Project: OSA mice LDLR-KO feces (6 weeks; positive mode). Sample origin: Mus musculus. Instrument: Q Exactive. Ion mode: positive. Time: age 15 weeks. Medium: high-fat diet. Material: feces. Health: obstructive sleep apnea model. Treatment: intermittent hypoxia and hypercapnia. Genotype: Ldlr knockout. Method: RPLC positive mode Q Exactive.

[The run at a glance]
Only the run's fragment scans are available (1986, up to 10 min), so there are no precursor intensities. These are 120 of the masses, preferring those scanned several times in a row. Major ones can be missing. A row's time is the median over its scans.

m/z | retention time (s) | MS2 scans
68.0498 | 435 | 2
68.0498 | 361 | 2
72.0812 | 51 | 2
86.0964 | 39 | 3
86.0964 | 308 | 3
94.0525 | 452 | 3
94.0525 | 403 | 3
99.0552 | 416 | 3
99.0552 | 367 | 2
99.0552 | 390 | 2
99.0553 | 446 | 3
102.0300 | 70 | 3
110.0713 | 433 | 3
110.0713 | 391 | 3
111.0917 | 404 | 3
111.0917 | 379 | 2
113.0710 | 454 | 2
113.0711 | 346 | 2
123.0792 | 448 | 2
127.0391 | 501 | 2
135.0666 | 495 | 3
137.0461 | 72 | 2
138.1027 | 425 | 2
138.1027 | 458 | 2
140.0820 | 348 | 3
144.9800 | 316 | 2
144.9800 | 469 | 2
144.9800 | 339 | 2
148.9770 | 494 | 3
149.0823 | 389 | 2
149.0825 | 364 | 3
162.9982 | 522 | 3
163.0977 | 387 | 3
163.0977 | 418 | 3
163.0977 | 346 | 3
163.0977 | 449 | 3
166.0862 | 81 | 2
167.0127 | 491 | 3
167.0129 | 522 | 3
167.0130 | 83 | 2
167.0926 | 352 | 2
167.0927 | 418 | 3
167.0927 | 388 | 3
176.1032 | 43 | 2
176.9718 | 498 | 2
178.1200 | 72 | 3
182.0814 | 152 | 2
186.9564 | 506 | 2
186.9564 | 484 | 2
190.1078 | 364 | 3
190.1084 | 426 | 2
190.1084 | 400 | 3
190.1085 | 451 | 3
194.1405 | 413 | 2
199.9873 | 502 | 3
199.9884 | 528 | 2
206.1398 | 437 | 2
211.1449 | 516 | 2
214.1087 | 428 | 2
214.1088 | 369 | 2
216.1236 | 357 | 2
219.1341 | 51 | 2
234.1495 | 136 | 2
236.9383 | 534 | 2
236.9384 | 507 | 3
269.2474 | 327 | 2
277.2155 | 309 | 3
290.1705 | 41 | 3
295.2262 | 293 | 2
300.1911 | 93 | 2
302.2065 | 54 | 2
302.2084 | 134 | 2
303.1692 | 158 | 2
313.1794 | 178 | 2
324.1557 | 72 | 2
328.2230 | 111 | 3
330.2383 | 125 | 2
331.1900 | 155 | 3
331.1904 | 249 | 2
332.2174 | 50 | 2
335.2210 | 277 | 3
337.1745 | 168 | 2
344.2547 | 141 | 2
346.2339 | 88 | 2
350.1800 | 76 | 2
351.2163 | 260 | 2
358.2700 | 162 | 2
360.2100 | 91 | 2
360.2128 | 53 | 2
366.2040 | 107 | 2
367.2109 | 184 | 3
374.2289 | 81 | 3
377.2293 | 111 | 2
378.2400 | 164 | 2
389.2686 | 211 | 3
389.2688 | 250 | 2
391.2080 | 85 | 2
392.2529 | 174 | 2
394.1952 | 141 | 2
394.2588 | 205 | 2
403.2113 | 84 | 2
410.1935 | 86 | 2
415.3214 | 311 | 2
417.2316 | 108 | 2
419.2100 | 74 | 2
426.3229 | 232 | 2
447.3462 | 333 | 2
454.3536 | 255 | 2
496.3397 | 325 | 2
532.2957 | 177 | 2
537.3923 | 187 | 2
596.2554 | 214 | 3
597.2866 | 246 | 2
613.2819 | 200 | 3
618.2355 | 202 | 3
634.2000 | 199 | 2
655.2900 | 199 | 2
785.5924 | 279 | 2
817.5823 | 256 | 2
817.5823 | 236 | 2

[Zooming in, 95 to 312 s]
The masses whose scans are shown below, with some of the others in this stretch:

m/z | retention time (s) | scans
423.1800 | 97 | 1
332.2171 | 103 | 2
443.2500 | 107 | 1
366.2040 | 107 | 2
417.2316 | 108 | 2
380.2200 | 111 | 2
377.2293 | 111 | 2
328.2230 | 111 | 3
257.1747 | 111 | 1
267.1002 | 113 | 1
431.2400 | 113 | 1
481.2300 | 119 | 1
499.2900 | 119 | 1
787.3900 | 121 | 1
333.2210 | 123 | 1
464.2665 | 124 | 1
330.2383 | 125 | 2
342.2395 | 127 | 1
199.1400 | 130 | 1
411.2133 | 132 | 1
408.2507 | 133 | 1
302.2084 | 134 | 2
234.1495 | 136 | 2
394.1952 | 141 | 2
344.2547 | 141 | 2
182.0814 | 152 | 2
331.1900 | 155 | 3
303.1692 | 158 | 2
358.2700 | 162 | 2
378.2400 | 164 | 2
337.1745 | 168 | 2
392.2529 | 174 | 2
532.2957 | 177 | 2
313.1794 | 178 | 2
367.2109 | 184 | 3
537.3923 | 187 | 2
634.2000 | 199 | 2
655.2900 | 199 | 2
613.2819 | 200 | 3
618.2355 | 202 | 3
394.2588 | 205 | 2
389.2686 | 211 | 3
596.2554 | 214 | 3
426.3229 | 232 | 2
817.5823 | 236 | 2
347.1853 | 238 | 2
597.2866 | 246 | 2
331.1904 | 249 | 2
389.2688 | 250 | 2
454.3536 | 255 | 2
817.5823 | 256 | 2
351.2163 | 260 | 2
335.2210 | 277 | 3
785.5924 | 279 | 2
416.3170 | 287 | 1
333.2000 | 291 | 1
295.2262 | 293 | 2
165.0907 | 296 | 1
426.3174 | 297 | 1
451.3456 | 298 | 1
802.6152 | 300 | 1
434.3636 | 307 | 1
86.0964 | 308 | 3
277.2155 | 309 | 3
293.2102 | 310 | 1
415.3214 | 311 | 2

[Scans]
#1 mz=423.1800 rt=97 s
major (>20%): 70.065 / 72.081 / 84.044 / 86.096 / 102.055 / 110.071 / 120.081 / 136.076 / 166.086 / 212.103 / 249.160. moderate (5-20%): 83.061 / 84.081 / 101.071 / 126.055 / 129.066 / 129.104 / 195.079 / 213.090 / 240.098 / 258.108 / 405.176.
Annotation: Fragments with one fitting formula: 120.081 C8H10N+, 102.055 C4H8NO2+, 101.071 C4H9N2O+, 86.096 C5H12N+, 84.081 C5H10N+, 84.044 C4H6NO+, 83.061 C4H7N2+, 72.081 C4H10N+, 70.065 C4H8N+.

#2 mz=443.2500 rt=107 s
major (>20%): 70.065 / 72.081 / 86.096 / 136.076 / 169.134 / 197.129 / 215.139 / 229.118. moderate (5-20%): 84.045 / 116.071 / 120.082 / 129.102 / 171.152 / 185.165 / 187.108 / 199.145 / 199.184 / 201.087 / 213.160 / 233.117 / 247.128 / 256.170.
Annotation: Best ion formula, uncertain: C20H35N4O7+. Another ion of the same compound would help confirm this. Confidence 0.86.
Assigned peaks:
70.065 C4H8N+
72.081 C4H10N+
84.045 C4H6NO+
86.096 C5H12N+
116.071 C5H10NO2+
129.102 C6H13N2O+
136.076 C8H10NO+
169.134 C9H17N2O+
185.165 C10H21N2O+
187.108 C8H15N2O3+
197.129 C10H17N2O2+
199.145 C10H19N2O2+
201.087 C8H13N2O4+
213.160 C11H21N2O2+
215.139 C10H19N2O3+
229.118 C10H17N2O4+
233.117 C14H17O3+
247.128 C10H19N2O5+ (C10H16N2O2 lost)
256.170 C17H22NO+

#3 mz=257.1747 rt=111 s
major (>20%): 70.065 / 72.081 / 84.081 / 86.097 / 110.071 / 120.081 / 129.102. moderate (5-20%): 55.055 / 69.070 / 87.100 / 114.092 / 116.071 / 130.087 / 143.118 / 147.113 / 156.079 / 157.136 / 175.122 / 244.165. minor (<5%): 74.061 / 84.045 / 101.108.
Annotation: Fragments with one fitting formula: 120.081 C8H10N+, 86.097 C5H12N+, 84.081 C5H10N+, 72.081 C4H10N+, 70.065 C4H8N+, 69.070 C5H9+, 55.055 C4H7+.

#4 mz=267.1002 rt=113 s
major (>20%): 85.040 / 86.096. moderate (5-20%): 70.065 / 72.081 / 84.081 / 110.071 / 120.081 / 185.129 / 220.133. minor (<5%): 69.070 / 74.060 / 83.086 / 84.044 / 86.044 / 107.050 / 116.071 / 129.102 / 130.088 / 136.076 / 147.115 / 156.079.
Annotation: Ranked ion formulas (unconfirmed): C9H19N2O5S+ 0.27. Fragments with one fitting formula: 120.081 C8H10N+, 86.096 C5H12N+, 85.040 C3H5N2O+, 84.081 C5H10N+, 72.081 C4H10N+, 70.065 C4H8N+.

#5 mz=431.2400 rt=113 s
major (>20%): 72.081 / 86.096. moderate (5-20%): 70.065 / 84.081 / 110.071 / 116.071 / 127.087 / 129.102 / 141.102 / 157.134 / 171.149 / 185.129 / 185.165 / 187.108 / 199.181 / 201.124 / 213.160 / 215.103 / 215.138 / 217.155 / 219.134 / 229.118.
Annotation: Fragments with one fitting formula: 116.071 C5H10NO2+, 86.096 C5H12N+, 84.081 C5H10N+, 72.081 C4H10N+, 70.065 C4H8N+.

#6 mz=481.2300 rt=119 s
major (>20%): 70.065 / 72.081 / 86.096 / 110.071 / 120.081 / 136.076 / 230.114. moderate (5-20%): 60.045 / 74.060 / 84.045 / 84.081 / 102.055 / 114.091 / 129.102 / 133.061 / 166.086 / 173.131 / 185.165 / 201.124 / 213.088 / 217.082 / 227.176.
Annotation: C22H33N4O8+; most likely C22H32N4O8 as [M+H]+. No structure assigned. This scan alone may not settle the call. Confidence 0.77.
Assigned peaks:
60.045 C2H6NO+
70.065 C4H8N+
72.081 C4H10N+
74.060 C3H8NO+
84.045 C4H6NO+
84.081 C5H10N+
86.096 C5H12N+
102.055 C4H8NO2+
110.071 C5H8N3+
114.091 C6H12NO+
120.081 C8H10N+
129.102 C6H13N2O+
133.061 C4H9N2O3+
136.076 C8H10NO+
166.086 C9H12NO2+
185.165 C10H21N2O+
201.124 C9H17N2O3+
213.088 C9H13N2O4+
217.082 C8H13N2O5+
227.176 C12H23N2O2+
230.114 C9H16N3O4+

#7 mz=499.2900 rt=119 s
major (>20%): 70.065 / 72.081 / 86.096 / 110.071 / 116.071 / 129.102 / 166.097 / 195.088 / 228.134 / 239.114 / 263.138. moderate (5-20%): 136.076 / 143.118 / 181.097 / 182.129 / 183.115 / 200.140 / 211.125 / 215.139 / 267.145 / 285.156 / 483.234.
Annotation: Best ion formula, uncertain: C22H39N6O7+. This scan alone may not settle the call. Confidence 0.73.
Assigned peaks:
70.065 C4H8N+
72.081 C4H10N+
86.096 C5H12N+
110.071 C5H8N3+
116.071 C5H10NO2+
129.102 C6H13N2O+
136.076 C8H10NO+
143.118 C7H15N2O+
166.097 C8H12N3O+
181.097 C9H13N2O2+
182.129 C9H16N3O+
195.088 C8H11N4O2+
200.140 C9H18N3O2+
215.139 C10H19N2O3+
228.134 C10H18N3O3+
263.138 C14H19N2O3+
285.156 C12H21N4O4+

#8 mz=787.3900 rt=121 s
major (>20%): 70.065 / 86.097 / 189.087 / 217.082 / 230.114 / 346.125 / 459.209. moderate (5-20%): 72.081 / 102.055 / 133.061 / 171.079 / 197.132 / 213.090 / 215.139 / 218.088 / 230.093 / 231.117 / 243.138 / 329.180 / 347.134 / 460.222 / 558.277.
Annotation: Best ion formula, uncertain: C38H55N6O12+. Another ion of the same compound would help confirm this. Confidence 0.65.
Assigned peaks:
70.065 C4H8N+
72.081 C4H10N+
86.097 C5H12N+
102.055 C4H8NO2+
133.061 C4H9N2O3+
197.132 C15H17+
213.090 C14H13O2+
215.139 C10H19N2O3+
230.093 C12H12N3O2+
230.114 C9H16N3O4+
243.138 C16H19O2+
459.209 C19H31N4O9+

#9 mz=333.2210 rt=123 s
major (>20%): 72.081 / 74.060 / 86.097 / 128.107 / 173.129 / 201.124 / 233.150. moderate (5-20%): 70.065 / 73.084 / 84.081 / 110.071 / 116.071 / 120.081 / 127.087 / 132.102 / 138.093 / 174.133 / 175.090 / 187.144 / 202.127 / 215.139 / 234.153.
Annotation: Tentatively Thr-Val-Ile, CCC(C)C(NC(=O)C(NC(=O)C(N)C(C)O)C(C)C)C(=O)O or a related isomer (C15H29N3O5, [M+H]+). The selected precursor is its M+1 isotope peak. Confidence 0.51.

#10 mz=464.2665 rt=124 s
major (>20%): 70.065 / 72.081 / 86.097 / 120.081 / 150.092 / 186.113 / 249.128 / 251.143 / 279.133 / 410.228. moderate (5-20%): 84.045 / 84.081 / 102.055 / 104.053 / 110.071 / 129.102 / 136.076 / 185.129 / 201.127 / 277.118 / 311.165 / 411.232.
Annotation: Fragments with one fitting formula: 120.081 C8H10N+, 102.055 C4H8NO2+, 86.097 C5H12N+, 84.081 C5H10N+, 84.045 C4H6NO+, 72.081 C4H10N+, 70.065 C4H8N+.

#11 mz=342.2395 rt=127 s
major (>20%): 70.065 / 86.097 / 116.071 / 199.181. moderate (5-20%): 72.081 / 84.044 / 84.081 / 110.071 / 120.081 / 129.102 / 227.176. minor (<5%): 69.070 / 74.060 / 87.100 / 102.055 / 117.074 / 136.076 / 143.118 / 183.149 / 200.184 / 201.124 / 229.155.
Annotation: Tentatively Ile-Ile-Pro, CCC(C)C(N)C(=O)NC(C(=O)N1CCCC1C(=O)O)C(C)CC or a related isomer (C17H31N3O4, [M+H]+). Confidence 0.52. Class: Carboxylic acids and derivatives.
Chance of each structure for C17H31N3O4 [M+H]+:
Ile-Ile-Pro, CCC(C)C(N)C(=O)NC(C(=O)N1CCCC1C(=O)O)C(C)CC, p=0.25
Ile-Leu-Pro, CCC(C)C(N)C(=O)NC(CC(C)C)C(=O)N1CCCC1C(=O)O, p=0.08
Leu-Ile-Pro, CCC(C)C(NC(=O)C(N)CC(C)C)C(=O)N1CCCC1C(=O)O, p=0.05
Leu-Leu-Pro, CC(C)CC(N)C(=O)NC(CC(C)C)C(=O)N1CCCC1C(=O)O, p=0.05
not listed, p=0.57
Assigned peaks:
70.065 C4H8N+
72.081 C4H10N+
84.044 C4H6NO+
84.081 C5H10N+
86.097 C5H12N+
110.071 C5H8N3+
116.071 C5H10NO2+
120.081 C8H10N+
129.102 C6H13N2O+
199.181 C11H23N2O+ (C6H9NO3 lost)
227.176 C12H23N2O2+ (C5H9NO2 lost)

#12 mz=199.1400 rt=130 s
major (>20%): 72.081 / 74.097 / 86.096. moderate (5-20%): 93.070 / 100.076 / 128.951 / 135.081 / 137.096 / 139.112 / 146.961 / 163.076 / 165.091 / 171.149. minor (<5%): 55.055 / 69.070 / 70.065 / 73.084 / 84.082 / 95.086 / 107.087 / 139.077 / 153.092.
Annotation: Fragments with one fitting formula: 86.096 C5H12N+, 74.097 C4H12N+, 72.081 C4H10N+.

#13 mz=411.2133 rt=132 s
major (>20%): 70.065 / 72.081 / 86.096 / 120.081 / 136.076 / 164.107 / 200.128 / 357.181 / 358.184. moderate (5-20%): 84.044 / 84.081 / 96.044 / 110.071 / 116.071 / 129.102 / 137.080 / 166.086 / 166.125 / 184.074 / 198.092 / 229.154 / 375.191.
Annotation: Best ion formula, uncertain: C20H31N2O7+. This scan alone may not settle the call. Confidence 0.52.
Assigned peaks:
70.065 C4H8N+
72.081 C4H10N+
84.044 C4H6NO+
84.081 C5H10N+
86.096 C5H12N+
96.044 C5H6NO+
116.071 C5H10NO2+
120.081 C8H10N+
129.102 C6H13N2O+
136.076 C8H10NO+
164.107 C10H14NO+
166.086 C9H12NO2+
198.092 C13H12NO+
200.128 C10H18NO3+
229.154 C11H21N2O3+ (C9H10O4 lost)
357.181 C20H25N2O4+ (3 H2O lost)
375.191 C20H27N2O5+ (2 H2O lost)

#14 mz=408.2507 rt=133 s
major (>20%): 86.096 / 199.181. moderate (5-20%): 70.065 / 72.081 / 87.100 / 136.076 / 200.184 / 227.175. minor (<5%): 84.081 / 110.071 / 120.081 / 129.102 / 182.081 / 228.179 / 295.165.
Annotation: Tentatively Leu-Ile-Tyr, CCC(C)C(NC(=O)C(N)CC(C)C)C(=O)NC(Cc1ccc(O)cc1)C(=O)O or a related isomer (C21H33N3O5, [M+H]+). Confidence 0.52.
Chance of each structure for C21H33N3O5 [M+H]+:
Leu-Ile-Tyr, CCC(C)C(NC(=O)C(N)CC(C)C)C(=O)NC(Cc1ccc(O)cc1)C(=O)O, p=0.05
Leu-Leu-Tyr, CC(C)CC(N)C(=O)NC(CC(C)C)C(=O)NC(Cc1ccc(O)cc1)C(=O)O, p=0.05
Ile-Ile-Tyr, CCC(C)C(N)C(=O)NC(C(=O)NC(Cc1ccc(O)cc1)C(=O)O)C(C)CC, p=0.03
Ile-Leu-Tyr, CCC(C)C(N)C(=O)NC(CC(C)C)C(=O)NC(Cc1ccc(O)cc1)C(=O)O, p=0.03
not listed, p=0.84
Assigned peaks:
70.065 C4H8N+
72.081 C4H10N+
86.096 C5H12N+
120.081 C8H10N+
136.076 C8H10NO+
182.081 C9H12NO3+
199.181 C11H23N2O+
227.175 C12H23N2O2+ (C9H11NO3 lost)

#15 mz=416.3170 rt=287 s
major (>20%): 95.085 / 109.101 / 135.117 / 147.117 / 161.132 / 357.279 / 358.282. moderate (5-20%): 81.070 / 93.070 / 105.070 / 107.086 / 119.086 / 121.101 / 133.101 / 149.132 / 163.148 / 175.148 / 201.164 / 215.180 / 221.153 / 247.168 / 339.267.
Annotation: The ion is C26H42NO3+. Confidence 0.92. Class: Steroids and steroid derivatives. This scan alone may not settle the call.
Assigned peaks:
81.070 C6H9+
93.070 C7H9+
95.085 C7H11+
105.070 C8H9+
107.086 C8H11+
109.101 C8H13+
119.086 C9H11+
121.101 C9H13+
133.101 C10H13+
135.117 C10H15+
147.117 C11H15+
149.132 C11H17+
161.132 C12H17+
163.148 C12H19+
175.148 C13H19+
201.164 C15H21+
215.180 C16H23+
221.153 C14H21O2+ (C12H21NO lost)
247.168 C16H23O2+ (C10H19NO lost)
339.267 C24H35O+ (C2H7NO2 lost)
357.279 C24H37O2+ (C2H5NO lost)

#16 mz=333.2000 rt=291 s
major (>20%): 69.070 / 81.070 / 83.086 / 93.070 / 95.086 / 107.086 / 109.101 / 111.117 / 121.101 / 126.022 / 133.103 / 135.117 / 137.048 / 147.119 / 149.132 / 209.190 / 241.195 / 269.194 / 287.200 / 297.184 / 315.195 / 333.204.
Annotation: Fragments with one fitting formula: 149.132 C11H17+, 135.117 C10H15+, 121.101 C9H13+, 111.117 C8H15+, 109.101 C8H13+, 107.086 C8H11+, 95.086 C7H11+, 93.070 C7H9+, 83.086 C6H11+, 81.070 C6H9+, 69.070 C5H9+.

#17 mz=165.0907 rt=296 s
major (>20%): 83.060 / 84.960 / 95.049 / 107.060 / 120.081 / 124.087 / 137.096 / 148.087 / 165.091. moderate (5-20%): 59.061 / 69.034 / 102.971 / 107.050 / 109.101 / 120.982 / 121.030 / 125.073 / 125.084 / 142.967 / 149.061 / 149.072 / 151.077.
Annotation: Losses from the precursor: CO to 137.096. Fragments with one fitting formula: 120.081 C8H10N+, 109.101 C8H13+, 107.060 C6H7N2+, 107.050 C7H7O+, 59.061 C2H7N2+.

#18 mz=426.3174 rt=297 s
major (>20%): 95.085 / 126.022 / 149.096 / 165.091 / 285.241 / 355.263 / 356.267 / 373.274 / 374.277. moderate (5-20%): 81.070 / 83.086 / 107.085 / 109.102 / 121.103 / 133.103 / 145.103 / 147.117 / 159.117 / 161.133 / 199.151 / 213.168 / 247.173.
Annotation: Tentatively cholic acid, CC(CCC(=O)O)C1CCC2C3C(O)CC4CC(O)CCC4(C)C3CC(O)C12C or a related isomer (C24H40O5, [M+NH4]+). Confidence 0.58. Class: Steroids and steroid derivatives.
Assigned peaks:
81.070 C6H9+
83.086 C6H11+
95.085 C7H11+
107.085 C8H11+
109.102 C8H13+
147.117 C11H15+
149.096 C10H13O+
159.117 C12H15+
161.133 C12H17+
165.091 C10H13O2+
285.241 C17H33O3+ (C7H11NO2 lost)
355.263 C24H35O2+
373.274 C24H37O3+ (2 H2O + NH3 lost)

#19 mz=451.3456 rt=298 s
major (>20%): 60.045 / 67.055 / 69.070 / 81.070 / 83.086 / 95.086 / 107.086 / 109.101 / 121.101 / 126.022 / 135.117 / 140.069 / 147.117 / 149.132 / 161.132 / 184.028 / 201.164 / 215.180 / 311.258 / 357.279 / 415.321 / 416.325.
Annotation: Fragments with one fitting formula: 161.132 C12H17+, 149.132 C11H17+, 147.117 C11H15+, 135.117 C10H15+, 121.101 C9H13+, 109.101 C8H13+, 107.086 C8H11+, 95.086 C7H11+, 83.086 C6H11+, 81.070 C6H9+, 69.070 C5H9+, 67.055 C5H7+, 60.045 C2H6NO+.

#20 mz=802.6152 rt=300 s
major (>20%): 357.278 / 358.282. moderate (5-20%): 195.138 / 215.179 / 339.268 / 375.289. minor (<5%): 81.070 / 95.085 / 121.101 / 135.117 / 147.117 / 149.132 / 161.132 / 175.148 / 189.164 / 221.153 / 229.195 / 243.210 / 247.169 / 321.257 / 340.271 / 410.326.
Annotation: Best ion formula, uncertain: C48H84NO8+. Another ion of the same compound would help confirm this. Confidence 0.85.
Assigned peaks:
135.117 C10H15+
195.138 C12H19O2+
215.179 C16H23+
221.153 C14H21O2+
339.268 C24H35O+
357.278 C24H37O2+
375.289 C24H39O3+
410.326 C24H44NO4+

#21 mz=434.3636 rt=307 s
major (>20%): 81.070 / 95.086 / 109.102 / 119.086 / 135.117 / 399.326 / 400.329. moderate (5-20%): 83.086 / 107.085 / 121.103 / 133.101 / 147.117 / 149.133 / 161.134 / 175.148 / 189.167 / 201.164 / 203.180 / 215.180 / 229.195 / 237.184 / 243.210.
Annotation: The ion is C27H48NO3+. Confidence 1.00.
Assigned peaks:
81.070 C6H9+
83.086 C6H11+
95.086 C7H11+
107.085 C8H11+
119.086 C9H11+
133.101 C10H13+
135.117 C10H15+
147.117 C11H15+
149.133 C11H17+
175.148 C13H19+
201.164 C15H21+
203.180 C15H23+
215.180 C16H23+
229.195 C17H25+
237.184 C15H25O2+ (C12H23NO lost)
243.210 C18H27+ (C9H21NO3 lost)
399.326 C27H43O2+ (H2O + NH3 lost)

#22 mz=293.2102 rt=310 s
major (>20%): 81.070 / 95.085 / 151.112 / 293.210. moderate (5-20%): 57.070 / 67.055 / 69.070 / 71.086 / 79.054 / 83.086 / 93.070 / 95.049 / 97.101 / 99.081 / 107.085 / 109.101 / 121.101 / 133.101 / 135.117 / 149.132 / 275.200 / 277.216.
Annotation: Best ion formula, uncertain: C18H29O3+. Confidence 0.79.
Assigned peaks:
57.070 C4H9+
67.055 C5H7+
69.070 C5H9+
71.086 C5H11+
79.054 C6H7+
81.070 C6H9+
83.086 C6H11+
93.070 C7H9+
95.049 C6H7O+ (C12H22O2 lost)
95.085 C7H11+ (C11H18O3 lost)
97.101 C7H13+ (C11H16O3 lost)
99.081 C6H11O+ (C12H18O2 lost)
107.085 C8H11+ (C10H18O3 lost)
109.101 C8H13+ (C10H16O3 lost)
121.101 C9H13+ (C9H16O3 lost)
133.101 C10H13+ (C8H16O3 lost)
135.117 C10H15+ (C8H14O3 lost)
149.132 C11H17+ (C7H12O3 lost)
151.112 C10H15O+ (C8H14O2 lost)
275.200 C18H27O2+ (H2O lost)
293.210 precursor

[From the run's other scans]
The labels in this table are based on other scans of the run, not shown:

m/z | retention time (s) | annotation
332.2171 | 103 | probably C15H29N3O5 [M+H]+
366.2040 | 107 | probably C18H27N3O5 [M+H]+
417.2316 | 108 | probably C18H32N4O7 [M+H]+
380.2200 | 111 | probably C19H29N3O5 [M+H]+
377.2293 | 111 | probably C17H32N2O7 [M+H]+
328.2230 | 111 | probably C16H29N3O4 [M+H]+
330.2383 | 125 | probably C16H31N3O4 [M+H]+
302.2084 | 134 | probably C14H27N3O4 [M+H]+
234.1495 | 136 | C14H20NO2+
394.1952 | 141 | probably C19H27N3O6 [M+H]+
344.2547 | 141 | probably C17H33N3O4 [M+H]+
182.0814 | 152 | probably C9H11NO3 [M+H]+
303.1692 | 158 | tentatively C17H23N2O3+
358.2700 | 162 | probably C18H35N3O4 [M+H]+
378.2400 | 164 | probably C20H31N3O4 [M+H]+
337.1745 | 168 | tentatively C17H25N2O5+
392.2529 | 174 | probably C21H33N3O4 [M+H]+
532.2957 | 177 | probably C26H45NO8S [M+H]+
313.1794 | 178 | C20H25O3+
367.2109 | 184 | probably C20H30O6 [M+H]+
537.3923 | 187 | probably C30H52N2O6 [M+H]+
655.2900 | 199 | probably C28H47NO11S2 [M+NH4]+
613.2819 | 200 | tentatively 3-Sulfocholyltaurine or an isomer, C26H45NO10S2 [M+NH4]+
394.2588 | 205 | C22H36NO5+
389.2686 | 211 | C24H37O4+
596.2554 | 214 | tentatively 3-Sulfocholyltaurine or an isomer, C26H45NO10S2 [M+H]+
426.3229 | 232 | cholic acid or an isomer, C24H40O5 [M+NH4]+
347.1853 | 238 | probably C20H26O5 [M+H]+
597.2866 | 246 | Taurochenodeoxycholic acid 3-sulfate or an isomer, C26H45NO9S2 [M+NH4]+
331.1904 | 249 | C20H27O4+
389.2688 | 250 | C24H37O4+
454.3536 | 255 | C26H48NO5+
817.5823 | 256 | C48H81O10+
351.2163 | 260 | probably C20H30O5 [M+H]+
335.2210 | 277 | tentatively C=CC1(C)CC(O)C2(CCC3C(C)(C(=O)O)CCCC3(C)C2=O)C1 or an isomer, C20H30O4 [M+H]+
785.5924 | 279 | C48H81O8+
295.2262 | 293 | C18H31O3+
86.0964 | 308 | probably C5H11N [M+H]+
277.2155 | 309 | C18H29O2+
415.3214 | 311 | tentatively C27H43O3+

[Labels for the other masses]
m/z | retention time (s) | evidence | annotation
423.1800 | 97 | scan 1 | unassigned
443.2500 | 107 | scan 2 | tentatively C20H35N4O7+
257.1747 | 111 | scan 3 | unassigned
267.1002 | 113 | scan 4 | unassigned
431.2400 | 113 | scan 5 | unassigned
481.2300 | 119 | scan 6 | probably C22H32N4O8 [M+H]+
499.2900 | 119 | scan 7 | tentatively C22H39N6O7+
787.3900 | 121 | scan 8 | tentatively C38H55N6O12+
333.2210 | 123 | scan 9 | perhaps an isotope peak of C15H30N3O5+
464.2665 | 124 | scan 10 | unassigned
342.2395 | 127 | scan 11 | tentatively Ile-Ile-Pro or an isomer, C17H31N3O4 [M+H]+
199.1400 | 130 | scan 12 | unassigned
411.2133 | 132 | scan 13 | tentatively C20H31N2O7+
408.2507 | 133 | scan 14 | tentatively Leu-Ile-Tyr or an isomer, C21H33N3O5 [M+H]+
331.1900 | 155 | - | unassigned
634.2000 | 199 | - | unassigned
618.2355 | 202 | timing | probably [M+Na]+ of the molecule that gives 613.2819 (tentatively 3-Sulfocholyltaurine or an isomer)
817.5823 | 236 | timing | probably [2M+H]+ of the molecule that gives 426.3229 (cholic acid or an isomer)
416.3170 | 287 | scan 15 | probably C26H42NO3+
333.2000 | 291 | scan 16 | unassigned
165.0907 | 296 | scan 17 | unassigned
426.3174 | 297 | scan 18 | tentatively cholic acid or an isomer, C24H40O5 [M+NH4]+
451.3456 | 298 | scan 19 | unassigned
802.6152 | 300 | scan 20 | tentatively C48H84NO8+
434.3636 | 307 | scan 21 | C27H48NO3+
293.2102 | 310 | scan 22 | tentatively C18H29O3+

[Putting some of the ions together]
- At 200 s, 2 masses probably come from one molecule, tentatively 3-Sulfocholyltaurine or an isomer (C26H45NO10S2): 613.2819 [M+NH4]+ and 618.2355 [M+Na]+.
- At 232 s, 2 masses probably come from one molecule, cholic acid or an isomer (C24H40O5): 426.3229 [M+NH4]+ and 817.5823 [2M+H]+.